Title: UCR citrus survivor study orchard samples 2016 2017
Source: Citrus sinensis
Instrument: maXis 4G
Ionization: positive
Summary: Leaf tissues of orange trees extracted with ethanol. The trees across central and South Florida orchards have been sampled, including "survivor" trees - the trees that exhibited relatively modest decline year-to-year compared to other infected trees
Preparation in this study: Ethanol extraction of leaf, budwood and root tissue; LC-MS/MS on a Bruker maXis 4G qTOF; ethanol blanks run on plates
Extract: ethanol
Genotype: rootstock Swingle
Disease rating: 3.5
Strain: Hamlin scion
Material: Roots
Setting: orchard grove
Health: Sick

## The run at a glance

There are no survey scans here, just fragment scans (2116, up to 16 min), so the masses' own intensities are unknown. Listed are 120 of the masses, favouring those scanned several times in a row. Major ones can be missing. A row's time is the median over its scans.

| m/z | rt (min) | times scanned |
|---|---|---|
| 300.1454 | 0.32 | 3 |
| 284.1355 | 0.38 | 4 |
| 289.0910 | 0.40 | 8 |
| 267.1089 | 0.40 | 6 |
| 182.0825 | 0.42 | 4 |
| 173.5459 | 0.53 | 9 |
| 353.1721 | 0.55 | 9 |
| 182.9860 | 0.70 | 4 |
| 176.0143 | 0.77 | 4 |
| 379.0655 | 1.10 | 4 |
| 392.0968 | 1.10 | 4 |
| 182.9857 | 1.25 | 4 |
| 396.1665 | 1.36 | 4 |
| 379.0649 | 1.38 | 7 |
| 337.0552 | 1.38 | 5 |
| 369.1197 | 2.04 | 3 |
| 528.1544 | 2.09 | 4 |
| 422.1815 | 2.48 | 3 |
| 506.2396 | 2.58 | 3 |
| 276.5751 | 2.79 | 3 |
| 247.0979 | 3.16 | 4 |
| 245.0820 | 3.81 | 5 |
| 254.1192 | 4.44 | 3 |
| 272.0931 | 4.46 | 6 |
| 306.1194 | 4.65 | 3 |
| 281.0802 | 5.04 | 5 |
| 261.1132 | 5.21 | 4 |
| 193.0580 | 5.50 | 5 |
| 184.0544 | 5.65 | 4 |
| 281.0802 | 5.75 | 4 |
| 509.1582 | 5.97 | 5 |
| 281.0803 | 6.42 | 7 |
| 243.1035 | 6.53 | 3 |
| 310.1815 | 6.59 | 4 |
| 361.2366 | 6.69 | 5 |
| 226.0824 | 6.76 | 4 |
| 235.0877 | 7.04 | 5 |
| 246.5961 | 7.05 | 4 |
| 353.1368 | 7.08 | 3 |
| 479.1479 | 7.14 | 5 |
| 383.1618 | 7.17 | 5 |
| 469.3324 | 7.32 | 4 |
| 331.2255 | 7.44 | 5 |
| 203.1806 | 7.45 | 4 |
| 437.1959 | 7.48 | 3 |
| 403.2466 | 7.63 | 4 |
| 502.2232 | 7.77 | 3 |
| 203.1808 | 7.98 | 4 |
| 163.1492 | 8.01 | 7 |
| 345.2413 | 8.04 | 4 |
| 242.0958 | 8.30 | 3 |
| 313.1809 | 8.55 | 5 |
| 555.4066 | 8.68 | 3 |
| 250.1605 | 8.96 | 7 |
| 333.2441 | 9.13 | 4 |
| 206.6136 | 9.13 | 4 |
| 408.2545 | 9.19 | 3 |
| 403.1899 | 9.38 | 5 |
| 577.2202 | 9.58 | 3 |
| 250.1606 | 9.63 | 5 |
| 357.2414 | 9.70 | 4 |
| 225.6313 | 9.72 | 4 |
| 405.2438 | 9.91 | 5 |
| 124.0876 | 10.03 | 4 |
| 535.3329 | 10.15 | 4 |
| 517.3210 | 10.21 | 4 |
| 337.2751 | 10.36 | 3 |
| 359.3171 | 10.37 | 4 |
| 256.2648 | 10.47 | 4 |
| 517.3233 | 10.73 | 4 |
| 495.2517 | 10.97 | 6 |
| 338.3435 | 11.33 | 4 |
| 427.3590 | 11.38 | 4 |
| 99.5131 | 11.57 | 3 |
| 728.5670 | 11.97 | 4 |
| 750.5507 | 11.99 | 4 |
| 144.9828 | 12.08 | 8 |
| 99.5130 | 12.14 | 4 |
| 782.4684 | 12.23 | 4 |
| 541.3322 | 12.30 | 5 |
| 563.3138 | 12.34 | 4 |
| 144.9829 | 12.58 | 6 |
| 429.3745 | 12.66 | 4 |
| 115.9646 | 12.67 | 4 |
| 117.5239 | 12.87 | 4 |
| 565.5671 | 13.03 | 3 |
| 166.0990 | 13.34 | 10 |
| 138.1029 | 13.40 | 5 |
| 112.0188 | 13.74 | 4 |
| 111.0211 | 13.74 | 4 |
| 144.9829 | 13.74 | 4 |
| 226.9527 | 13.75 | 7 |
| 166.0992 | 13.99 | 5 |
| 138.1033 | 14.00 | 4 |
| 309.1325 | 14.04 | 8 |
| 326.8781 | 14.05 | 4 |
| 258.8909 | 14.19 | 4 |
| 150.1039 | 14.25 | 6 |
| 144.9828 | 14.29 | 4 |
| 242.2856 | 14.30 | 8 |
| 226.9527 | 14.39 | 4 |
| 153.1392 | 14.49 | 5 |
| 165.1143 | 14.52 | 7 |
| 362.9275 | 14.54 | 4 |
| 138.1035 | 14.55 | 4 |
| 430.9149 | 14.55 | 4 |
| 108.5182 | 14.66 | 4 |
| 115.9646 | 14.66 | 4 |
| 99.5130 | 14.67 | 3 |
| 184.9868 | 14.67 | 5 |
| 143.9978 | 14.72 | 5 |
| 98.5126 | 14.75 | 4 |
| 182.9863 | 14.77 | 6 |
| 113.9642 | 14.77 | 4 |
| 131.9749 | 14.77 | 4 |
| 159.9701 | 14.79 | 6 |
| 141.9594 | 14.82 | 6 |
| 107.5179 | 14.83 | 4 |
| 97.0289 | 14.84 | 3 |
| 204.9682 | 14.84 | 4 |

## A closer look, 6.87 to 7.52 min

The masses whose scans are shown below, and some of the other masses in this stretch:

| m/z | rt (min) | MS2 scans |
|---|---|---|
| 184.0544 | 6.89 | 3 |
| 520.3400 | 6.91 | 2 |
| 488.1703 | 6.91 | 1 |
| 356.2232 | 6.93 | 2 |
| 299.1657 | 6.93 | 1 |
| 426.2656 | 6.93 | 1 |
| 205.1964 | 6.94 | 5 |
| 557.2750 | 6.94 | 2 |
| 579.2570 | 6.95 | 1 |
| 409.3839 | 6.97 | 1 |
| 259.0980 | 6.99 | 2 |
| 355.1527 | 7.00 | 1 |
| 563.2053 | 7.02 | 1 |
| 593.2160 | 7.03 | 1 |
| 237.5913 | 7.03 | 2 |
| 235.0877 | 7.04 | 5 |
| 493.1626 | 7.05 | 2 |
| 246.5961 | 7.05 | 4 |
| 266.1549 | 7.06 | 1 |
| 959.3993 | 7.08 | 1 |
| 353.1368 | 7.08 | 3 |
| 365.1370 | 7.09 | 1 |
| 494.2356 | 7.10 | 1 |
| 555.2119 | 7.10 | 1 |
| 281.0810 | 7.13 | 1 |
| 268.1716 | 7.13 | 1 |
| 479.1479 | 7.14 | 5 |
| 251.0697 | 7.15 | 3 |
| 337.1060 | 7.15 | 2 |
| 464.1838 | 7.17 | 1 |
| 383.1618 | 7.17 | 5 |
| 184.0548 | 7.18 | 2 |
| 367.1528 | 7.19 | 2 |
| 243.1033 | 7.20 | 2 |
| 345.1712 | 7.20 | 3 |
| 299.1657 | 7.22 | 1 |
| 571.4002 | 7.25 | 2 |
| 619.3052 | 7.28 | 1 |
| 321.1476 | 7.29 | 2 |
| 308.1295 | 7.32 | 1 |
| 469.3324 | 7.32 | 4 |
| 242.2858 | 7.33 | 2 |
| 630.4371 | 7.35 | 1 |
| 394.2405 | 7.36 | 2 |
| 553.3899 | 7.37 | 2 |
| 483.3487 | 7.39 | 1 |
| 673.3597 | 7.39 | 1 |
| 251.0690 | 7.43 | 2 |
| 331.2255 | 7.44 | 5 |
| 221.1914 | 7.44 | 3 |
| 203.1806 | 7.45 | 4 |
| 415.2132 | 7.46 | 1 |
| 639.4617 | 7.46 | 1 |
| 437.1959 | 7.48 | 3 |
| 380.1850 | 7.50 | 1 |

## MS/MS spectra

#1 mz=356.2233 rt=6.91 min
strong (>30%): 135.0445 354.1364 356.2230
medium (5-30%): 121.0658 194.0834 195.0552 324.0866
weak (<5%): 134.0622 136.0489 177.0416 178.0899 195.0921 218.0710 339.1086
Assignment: Composition C22H30NO3+; not identified further. Confidence 0.93.
Peak formulas, by exact mass: 121.0658 = C8H9O+ | 134.0622 = C8H8NO+ | 135.0445 = C8H7O2+ | 194.0834 = C10H12NO3+ | 356.2230 = precursor

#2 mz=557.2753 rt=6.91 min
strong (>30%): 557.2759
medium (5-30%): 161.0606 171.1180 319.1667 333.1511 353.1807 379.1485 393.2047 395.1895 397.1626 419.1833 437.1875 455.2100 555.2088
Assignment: Small ions: 171.1180 C13H15+. No formula scored well. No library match.

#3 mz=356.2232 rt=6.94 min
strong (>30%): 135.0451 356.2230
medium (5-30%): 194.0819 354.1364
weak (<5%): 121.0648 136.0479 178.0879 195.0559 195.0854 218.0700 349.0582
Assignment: Composition C22H30NO3+; not identified further. Confidence 0.93.
Peak formulas, by exact mass: 121.0648 = C8H9O+ | 135.0451 = C8H7O2+ | 178.0879 = C10H12NO2+ | 194.0819 = C10H12NO3+ | 356.2230 = precursor

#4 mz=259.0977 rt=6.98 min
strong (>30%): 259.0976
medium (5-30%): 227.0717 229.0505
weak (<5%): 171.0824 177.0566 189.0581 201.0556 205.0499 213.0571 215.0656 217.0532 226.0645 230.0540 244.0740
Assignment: Composition C15H15O4+; not identified further. Confidence 1.00. Likely class: Coumarins and derivatives.
Peak formulas, by exact mass: 171.0824 = C12H11O+ (loss of C3H4O3) | 177.0566 = C10H9O3+ (loss of C5H6O) | 201.0556 = C12H9O3+ (loss of C3H6O) | 205.0499 = C11H9O4+ (loss of C4H6) | 213.0571 = C13H9O3+ (loss of C2H6O) | 227.0717 = C14H11O3+ (loss of CH4O) | 229.0505 = C13H9O4+ (loss of C2H6) | 259.0976 = precursor

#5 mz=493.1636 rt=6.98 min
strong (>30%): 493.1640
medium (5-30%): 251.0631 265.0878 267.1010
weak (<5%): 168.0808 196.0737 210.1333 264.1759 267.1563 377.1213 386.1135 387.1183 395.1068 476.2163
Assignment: Ion formula probably C29H26NaO6+. A better scan would help confirm this.

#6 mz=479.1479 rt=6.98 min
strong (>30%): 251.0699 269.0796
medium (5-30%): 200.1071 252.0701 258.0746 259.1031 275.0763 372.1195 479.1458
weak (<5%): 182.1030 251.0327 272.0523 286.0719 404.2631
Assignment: Composition C28H24NaO6+; not identified further. A better scan would help confirm this. Confidence 0.97.
Peak formulas, by exact mass: 251.0327 = C13H8NaO4+ | 269.0796 = C14H14NaO4+ | 479.1458 = precursor

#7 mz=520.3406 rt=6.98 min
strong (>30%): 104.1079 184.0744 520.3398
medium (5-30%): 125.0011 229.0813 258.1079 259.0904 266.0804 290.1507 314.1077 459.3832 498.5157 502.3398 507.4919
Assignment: Lipid: LPC 18:2 (C26H50NO7P, [M+H]+).
Peak formulas, by exact mass: 104.1079 = C5H14NO+ | 125.0011 = C2H6O4P+ | 184.0744 = C5H15NO4P+ | 290.1507 = C13H25NO4P+ | 520.3398 = precursor

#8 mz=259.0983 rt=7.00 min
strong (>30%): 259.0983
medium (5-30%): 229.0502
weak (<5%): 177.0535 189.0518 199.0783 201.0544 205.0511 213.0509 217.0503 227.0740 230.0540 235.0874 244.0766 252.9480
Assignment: Ion C15H15O4+, likely [M+H]+ of C15H14O4; structure open. A better scan would help confirm this. Confidence 0.84.
Possible structures for C15H14O4 [M+H]+ (probability): 14% Xanthoxyletin, COc1c2c(cc3oc(=O)ccc13)OC(C)(C)C=C2 | 6% 5-Methoxyseselin, COc1cc2c(c3oc(=O)ccc13)C=CC(C)(C)O2 | 6% Alloxanthoxyletin, COc1cc2oc(=O)ccc2c2c1C=CC(C)(C)O2 | 74% none of these
Peak formulas, by exact mass: 201.0544 = C12H9O3+ (loss of C3H6O) | 205.0511 = C11H9O4+ (loss of C4H6) | 217.0503 = C12H9O4+ (loss of C3H6) | 229.0502 = C13H9O4+ (loss of C2H6) | 259.0983 = precursor

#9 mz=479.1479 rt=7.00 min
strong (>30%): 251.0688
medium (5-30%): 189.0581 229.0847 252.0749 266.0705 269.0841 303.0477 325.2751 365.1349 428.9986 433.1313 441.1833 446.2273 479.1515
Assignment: Composition C28H24NaO6+; not identified further. A better scan would help confirm this. Confidence 0.97.
Peak formulas, by exact mass: 229.0847 = C12H14NaO3+ | 251.0688 = C14H12NaO3+ | 269.0841 = C16H13O4+ | 479.1515 = precursor

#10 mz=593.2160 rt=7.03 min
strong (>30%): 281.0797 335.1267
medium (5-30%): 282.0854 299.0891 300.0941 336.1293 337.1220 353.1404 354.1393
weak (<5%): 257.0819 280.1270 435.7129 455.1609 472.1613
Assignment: Ion C34H34NaO8+, likely [M+Na]+ of C34H34O8; structure open. Confidence 0.90. Likely class: Coumarins and derivatives.
Peak formulas, by exact mass: 281.0797 = C15H14NaO4+

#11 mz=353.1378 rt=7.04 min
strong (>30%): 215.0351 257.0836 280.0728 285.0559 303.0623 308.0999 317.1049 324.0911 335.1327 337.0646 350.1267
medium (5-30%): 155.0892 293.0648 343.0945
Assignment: Ion formula probably C21H21O5+. Much of the strong signal is not assigned to this ion.

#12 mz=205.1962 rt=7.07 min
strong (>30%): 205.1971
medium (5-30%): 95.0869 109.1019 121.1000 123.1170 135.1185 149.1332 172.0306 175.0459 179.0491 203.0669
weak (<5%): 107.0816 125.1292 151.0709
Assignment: Composition C15H25+; not identified further.

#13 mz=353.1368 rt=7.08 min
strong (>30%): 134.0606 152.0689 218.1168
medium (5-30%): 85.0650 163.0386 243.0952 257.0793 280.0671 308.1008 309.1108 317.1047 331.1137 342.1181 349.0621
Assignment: Ion formula probably C22H17N4O+. A better scan would help confirm this. Much of the strong signal is not assigned to this ion.

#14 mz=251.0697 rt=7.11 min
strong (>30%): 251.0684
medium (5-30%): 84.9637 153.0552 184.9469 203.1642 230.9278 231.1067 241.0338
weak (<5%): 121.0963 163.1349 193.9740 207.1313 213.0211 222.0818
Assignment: Composition C14H12NaO3+; not identified further. This ion alone may not settle the call.

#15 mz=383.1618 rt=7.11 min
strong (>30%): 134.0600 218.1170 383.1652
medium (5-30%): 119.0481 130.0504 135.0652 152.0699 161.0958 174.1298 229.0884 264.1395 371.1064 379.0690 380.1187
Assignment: Ion formula probably C21H23N2O5+. A better scan would help confirm this. Confidence 0.79.
Peak formulas, by exact mass: 130.0504 = C5H8NO3+ | 134.0600 = C8H8NO+ | 161.0958 = C11H13O+ | 174.1298 = C12H16N+ | 218.1170 = C13H16NO2+ | 229.0884 = C14H13O3+ | 264.1395 = C18H18NO+ | 383.1652 = precursor

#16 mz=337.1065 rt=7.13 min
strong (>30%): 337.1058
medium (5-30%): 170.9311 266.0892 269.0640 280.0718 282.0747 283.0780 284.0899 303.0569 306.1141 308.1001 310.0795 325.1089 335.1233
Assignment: Ion formula probably C18H18NaO5+. This ion alone may not settle the call.

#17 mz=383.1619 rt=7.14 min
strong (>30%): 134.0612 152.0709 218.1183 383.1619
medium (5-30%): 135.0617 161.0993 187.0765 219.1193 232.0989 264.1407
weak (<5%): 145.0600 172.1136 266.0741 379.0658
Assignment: Ion C21H23N2O5+, likely [M+H]+ of C21H22N2O5; structure open. Confidence 0.90.
Peak formulas, by exact mass: 134.0612 = C8H8NO+ | 152.0709 = C8H10NO2+ | 172.1136 = C12H14N+ | 187.0765 = C12H11O2+ | 218.1183 = C13H16NO2+ | 232.0989 = C13H14NO3+ | 264.1407 = C18H18NO+ | 383.1619 = precursor

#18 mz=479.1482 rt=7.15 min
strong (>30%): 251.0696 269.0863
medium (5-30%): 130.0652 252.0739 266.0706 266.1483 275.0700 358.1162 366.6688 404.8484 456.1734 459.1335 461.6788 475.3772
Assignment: Composition C28H24NaO6+; not identified further. A better scan would help confirm this.

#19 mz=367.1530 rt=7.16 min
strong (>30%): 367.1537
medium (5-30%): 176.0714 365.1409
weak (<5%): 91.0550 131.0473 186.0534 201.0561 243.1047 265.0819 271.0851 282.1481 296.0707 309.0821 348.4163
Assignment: Ion formula probably C20H24NaO5+. A better scan would help confirm this.

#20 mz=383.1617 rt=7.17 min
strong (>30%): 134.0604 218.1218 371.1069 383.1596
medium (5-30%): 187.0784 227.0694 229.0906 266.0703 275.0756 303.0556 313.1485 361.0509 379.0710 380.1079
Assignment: Ion formula probably C21H23N2O5+. A better scan would help confirm this. Much of the strong signal is not assigned to this ion.

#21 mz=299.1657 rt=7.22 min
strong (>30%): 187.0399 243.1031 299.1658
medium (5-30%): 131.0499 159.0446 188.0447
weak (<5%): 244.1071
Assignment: Composition C19H23O3+; not identified further. May be an in-source fragment. Confidence 1.00.
Peak formulas, by exact mass: 131.0499 = C9H7O+ | 159.0446 = C10H7O2+ | 187.0399 = C11H7O3+ | 243.1031 = C15H15O3+ (loss of C4H8) | 299.1658 = precursor

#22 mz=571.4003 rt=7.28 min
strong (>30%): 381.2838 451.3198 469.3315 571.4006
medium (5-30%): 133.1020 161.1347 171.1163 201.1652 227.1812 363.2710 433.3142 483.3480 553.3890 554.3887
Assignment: Composition C35H55O6+; not identified further. Confidence 0.99.
Peak formulas, by exact mass: 133.1020 = C10H13+ | 161.1347 = C12H17+ | 171.1163 = C13H15+ | 201.1652 = C15H21+ | 227.1812 = C17H23+ | 363.2710 = C26H35O+ | 381.2838 = C26H37O2+ | 451.3198 = C30H43O3+ | 469.3315 = C30H45O4+ | 483.3480 = C31H47O4+ (loss of C4H8O2) | 553.3890 = C35H53O5+ (loss of H2O) | 571.4006 = precursor

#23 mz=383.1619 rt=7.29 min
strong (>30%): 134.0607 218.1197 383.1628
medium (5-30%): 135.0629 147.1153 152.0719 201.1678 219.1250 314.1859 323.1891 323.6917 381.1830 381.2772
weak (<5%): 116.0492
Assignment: Ion C21H23N2O5+, likely [M+H]+ of C21H22N2O5; structure open. Confidence 0.90.
Peak formulas, by exact mass: 116.0492 = C8H6N+ | 134.0607 = C8H8NO+ | 152.0719 = C8H10NO2+ | 218.1197 = C13H16NO2+ | 383.1628 = precursor

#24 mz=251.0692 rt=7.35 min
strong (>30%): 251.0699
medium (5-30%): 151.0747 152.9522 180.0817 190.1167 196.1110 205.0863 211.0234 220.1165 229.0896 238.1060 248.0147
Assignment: Ion formula probably C14H12NaO3+. This ion alone may not settle the call.

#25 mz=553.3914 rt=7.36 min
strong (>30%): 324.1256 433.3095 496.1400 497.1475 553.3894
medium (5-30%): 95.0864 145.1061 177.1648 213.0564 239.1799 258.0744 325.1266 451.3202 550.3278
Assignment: Ion formula probably C35H53O5+. A better scan would help confirm this.

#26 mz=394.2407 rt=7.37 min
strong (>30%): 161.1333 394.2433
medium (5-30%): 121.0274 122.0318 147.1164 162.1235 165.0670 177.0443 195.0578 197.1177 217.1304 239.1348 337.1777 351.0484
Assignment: Ion formula probably C25H32NO3+. A better scan would help confirm this.

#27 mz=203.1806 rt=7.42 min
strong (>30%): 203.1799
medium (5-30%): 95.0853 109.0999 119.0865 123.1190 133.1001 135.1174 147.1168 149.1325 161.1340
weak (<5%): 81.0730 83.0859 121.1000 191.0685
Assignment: Composition C15H23+; not identified further. Confidence 0.96.
Peak formulas, by exact mass: 83.0859 = C6H11+ | 95.0853 = C7H11+ | 119.0865 = C9H11+ (loss of C6H12) | 135.1174 = C10H15+ (loss of C5H8) | 147.1168 = C11H15+ (loss of C4H8) | 149.1325 = C11H17+ (loss of C4H6) | 161.1340 = C12H17+ (loss of C3H6) | 203.1799 = precursor

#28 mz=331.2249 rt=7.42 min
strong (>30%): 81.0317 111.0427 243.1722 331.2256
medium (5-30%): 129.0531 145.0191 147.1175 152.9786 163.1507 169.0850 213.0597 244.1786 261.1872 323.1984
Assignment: Ion formula probably C19H32NaO3+. Confidence 0.71. Likely class: Prenol lipids.
Possible structures for C19H32O3 [M+Na]+ (probability): 22% CC1=CC2C(CC1OC(=O)C(C)C)C(C)CCC2C(C)(C)O | 78% none of these
Peak formulas, by exact mass: 81.0317 = C3H6NaO+ | 111.0427 = C4H8NaO2+ | 129.0531 = C4H10NaO3+ | 147.1175 = C11H15+ | 169.0850 = C7H14NaO3+ | 243.1722 = C15H24NaO+ (loss of C4H8O2) | 261.1872 = C17H25O2+ | 331.2256 = precursor

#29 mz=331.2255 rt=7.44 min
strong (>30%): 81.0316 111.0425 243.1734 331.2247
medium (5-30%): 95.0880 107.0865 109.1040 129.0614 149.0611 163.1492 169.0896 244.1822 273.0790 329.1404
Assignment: Ion formula probably C19H32NaO3+. Confidence 0.71. Likely class: Prenol lipids.
Possible structures for C19H32O3 [M+Na]+ (probability): 23% CC1=CC2C(CC1OC(=O)C(C)C)C(C)CCC2C(C)(C)O | 77% none of these
Peak formulas, by exact mass: 81.0316 = C3H6NaO+ | 107.0865 = C8H11+ | 111.0425 = C4H8NaO2+ | 149.0611 = C9H9O2+ | 163.1492 = C12H19+ | 331.2247 = precursor

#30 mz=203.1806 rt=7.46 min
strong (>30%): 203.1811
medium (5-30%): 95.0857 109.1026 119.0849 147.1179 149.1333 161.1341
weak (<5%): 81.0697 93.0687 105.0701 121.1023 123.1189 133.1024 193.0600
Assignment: Composition C15H23+; not identified further. Confidence 1.00.
Peak formulas, by exact mass: 81.0697 = C6H9+ | 95.0857 = C7H11+ | 105.0701 = C8H9+ (loss of C7H14) | 109.1026 = C8H13+ (loss of C7H10) | 119.0849 = C9H11+ (loss of C6H12) | 121.1023 = C9H13+ (loss of C6H10) | 123.1189 = C9H15+ (loss of C6H8) | 133.1024 = C10H13+ (loss of C5H10) | 147.1179 = C11H15+ (loss of C4H8) | 149.1333 = C11H17+ (loss of C4H6) | 161.1341 = C12H17+ (loss of C3H6) | 203.1811 = precursor

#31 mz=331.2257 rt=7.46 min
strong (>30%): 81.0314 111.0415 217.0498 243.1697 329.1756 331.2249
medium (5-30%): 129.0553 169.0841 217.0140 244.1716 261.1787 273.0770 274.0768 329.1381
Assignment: Ion formula probably C19H32NaO3+. A better scan would help confirm this.

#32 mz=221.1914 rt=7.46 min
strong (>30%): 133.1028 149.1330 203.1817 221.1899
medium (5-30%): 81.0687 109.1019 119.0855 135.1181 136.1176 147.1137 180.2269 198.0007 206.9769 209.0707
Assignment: Composition C15H25O+; not identified further. Confidence 0.99.
Peak formulas, by exact mass: 109.1019 = C8H13+ | 119.0855 = C9H11+ | 133.1028 = C10H13+ (loss of C5H12O) | 135.1181 = C10H15+ (loss of C5H10O) | 149.1330 = C11H17+ (loss of C4H8O) | 203.1817 = C15H23+ (loss of H2O) | 221.1899 = precursor

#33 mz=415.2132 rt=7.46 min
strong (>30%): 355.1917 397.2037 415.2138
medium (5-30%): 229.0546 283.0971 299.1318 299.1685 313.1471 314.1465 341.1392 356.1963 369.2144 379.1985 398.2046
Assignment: Ion C24H31O6+, likely [M+H]+ of C24H30O6; structure open. Confidence 0.95.
Peak formulas, by exact mass: 283.0971 = C17H15O4+ | 299.1318 = C18H19O4+ | 313.1471 = C19H21O4+ | 341.1392 = C20H21O5+ (loss of C4H10O) | 355.1917 = C22H27O4+ (loss of C2H4O2) | 397.2037 = C24H29O5+ (loss of H2O) | 415.2138 = precursor

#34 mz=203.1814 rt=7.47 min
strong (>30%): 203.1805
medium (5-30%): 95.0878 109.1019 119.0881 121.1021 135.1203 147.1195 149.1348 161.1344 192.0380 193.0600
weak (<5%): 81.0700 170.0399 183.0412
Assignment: Losses from the precursor: C3H6 to 161.1344, C4H8 to 147.1195, C5H8 to 135.1203. Small ions: 161.1344 C12H17+, 121.1021 C9H13+, 109.1019 C8H13+. No formula scored well. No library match.

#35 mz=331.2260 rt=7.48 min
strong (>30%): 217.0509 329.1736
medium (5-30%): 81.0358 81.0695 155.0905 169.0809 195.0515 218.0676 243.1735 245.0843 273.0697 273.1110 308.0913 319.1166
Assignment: Ion formula probably C19H32NaO3+. A better scan would help confirm this. Much of the strong signal is not assigned to this ion.

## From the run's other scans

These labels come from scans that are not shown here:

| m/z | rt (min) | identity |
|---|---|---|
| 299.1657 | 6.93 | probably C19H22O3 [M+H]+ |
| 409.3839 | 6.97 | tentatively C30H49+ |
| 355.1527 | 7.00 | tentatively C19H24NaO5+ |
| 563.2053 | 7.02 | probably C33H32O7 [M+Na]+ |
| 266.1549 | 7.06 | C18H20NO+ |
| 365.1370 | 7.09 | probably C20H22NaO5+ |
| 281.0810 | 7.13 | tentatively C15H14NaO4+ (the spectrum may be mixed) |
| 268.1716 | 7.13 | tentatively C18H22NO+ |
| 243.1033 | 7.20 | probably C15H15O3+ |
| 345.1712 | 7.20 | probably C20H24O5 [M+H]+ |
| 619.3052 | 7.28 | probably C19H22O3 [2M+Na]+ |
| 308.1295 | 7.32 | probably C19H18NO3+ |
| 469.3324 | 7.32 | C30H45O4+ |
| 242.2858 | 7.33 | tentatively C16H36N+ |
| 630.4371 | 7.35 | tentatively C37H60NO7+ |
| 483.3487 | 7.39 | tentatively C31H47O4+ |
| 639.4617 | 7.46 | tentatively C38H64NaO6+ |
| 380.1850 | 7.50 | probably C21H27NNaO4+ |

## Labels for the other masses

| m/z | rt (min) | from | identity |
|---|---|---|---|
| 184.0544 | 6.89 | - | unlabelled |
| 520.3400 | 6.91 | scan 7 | LPC 18:2, C26H50NO7P [M+H]+ |
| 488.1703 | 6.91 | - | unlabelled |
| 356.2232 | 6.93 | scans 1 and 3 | C22H30NO3+ |
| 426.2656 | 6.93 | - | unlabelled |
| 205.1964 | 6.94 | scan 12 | probably C15H25+ |
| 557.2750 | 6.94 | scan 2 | unlabelled |
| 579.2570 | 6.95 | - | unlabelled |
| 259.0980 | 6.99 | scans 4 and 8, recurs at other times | probably C15H14O4 [M+H]+ (perhaps background, or a peak's tail) |
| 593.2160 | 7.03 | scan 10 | probably C34H34O8 [M+Na]+ |
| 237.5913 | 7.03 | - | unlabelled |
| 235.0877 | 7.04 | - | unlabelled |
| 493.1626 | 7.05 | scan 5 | tentatively C29H26NaO6+ |
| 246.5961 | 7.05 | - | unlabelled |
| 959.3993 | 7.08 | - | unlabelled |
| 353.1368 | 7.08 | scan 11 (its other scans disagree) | tentatively C21H21O5+ (the spectrum may be mixed) |
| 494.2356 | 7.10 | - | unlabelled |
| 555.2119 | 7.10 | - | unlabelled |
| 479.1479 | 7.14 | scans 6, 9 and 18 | probably C28H24NaO6+ |
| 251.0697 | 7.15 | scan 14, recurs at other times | probably C14H12NaO3+ (perhaps background, or a peak's tail) |
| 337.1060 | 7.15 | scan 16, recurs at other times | tentatively C18H18NaO5+ (perhaps background, or a peak's tail) |
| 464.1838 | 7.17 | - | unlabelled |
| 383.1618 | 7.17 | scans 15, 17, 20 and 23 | probably C21H22N2O5 [M+H]+ |
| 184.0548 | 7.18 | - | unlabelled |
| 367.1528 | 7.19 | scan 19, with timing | probably [M+Na]+ of the molecule that gives 345.1712 (C20H24O5) |
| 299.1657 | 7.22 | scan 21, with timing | probably [M+H]+ of the molecule that gives 619.3052 (C19H22O3) |
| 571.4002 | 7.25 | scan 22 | C35H55O6+ |
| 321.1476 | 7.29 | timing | probably [M+Na]+ of the molecule that gives 619.3052 (C19H22O3) |
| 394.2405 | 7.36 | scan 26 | tentatively C25H32NO3+ |
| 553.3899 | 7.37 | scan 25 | tentatively C35H53O5+ |
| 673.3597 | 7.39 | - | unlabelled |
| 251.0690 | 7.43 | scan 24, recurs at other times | tentatively C14H12NaO3+ (perhaps background, or a peak's tail) |
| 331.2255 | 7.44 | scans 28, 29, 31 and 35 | tentatively C19H32NaO3+ |
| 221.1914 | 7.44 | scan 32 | C15H25O+ |
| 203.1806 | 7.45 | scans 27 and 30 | C15H23+ |
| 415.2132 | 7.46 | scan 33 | probably C24H30O6 [M+H]+ |
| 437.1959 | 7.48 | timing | probably [M+Na]+ of the molecule that gives 415.2132 (C24H30O6) |

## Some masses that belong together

- At 7.20 min, 2 masses probably come from one molecule, C20H24O5: 345.1712 [M+H]+ and 367.1528 [M+Na]+.
- At 7.28 min, 3 masses probably come from one molecule, C19H22O3: 619.3052 [2M+Na]+, 299.1657 [M+H]+ and 321.1476 [M+Na]+.
- At 7.46 min, 2 masses probably come from one molecule, C24H30O6: 415.2132 [M+H]+ and 437.1959 [M+Na]+.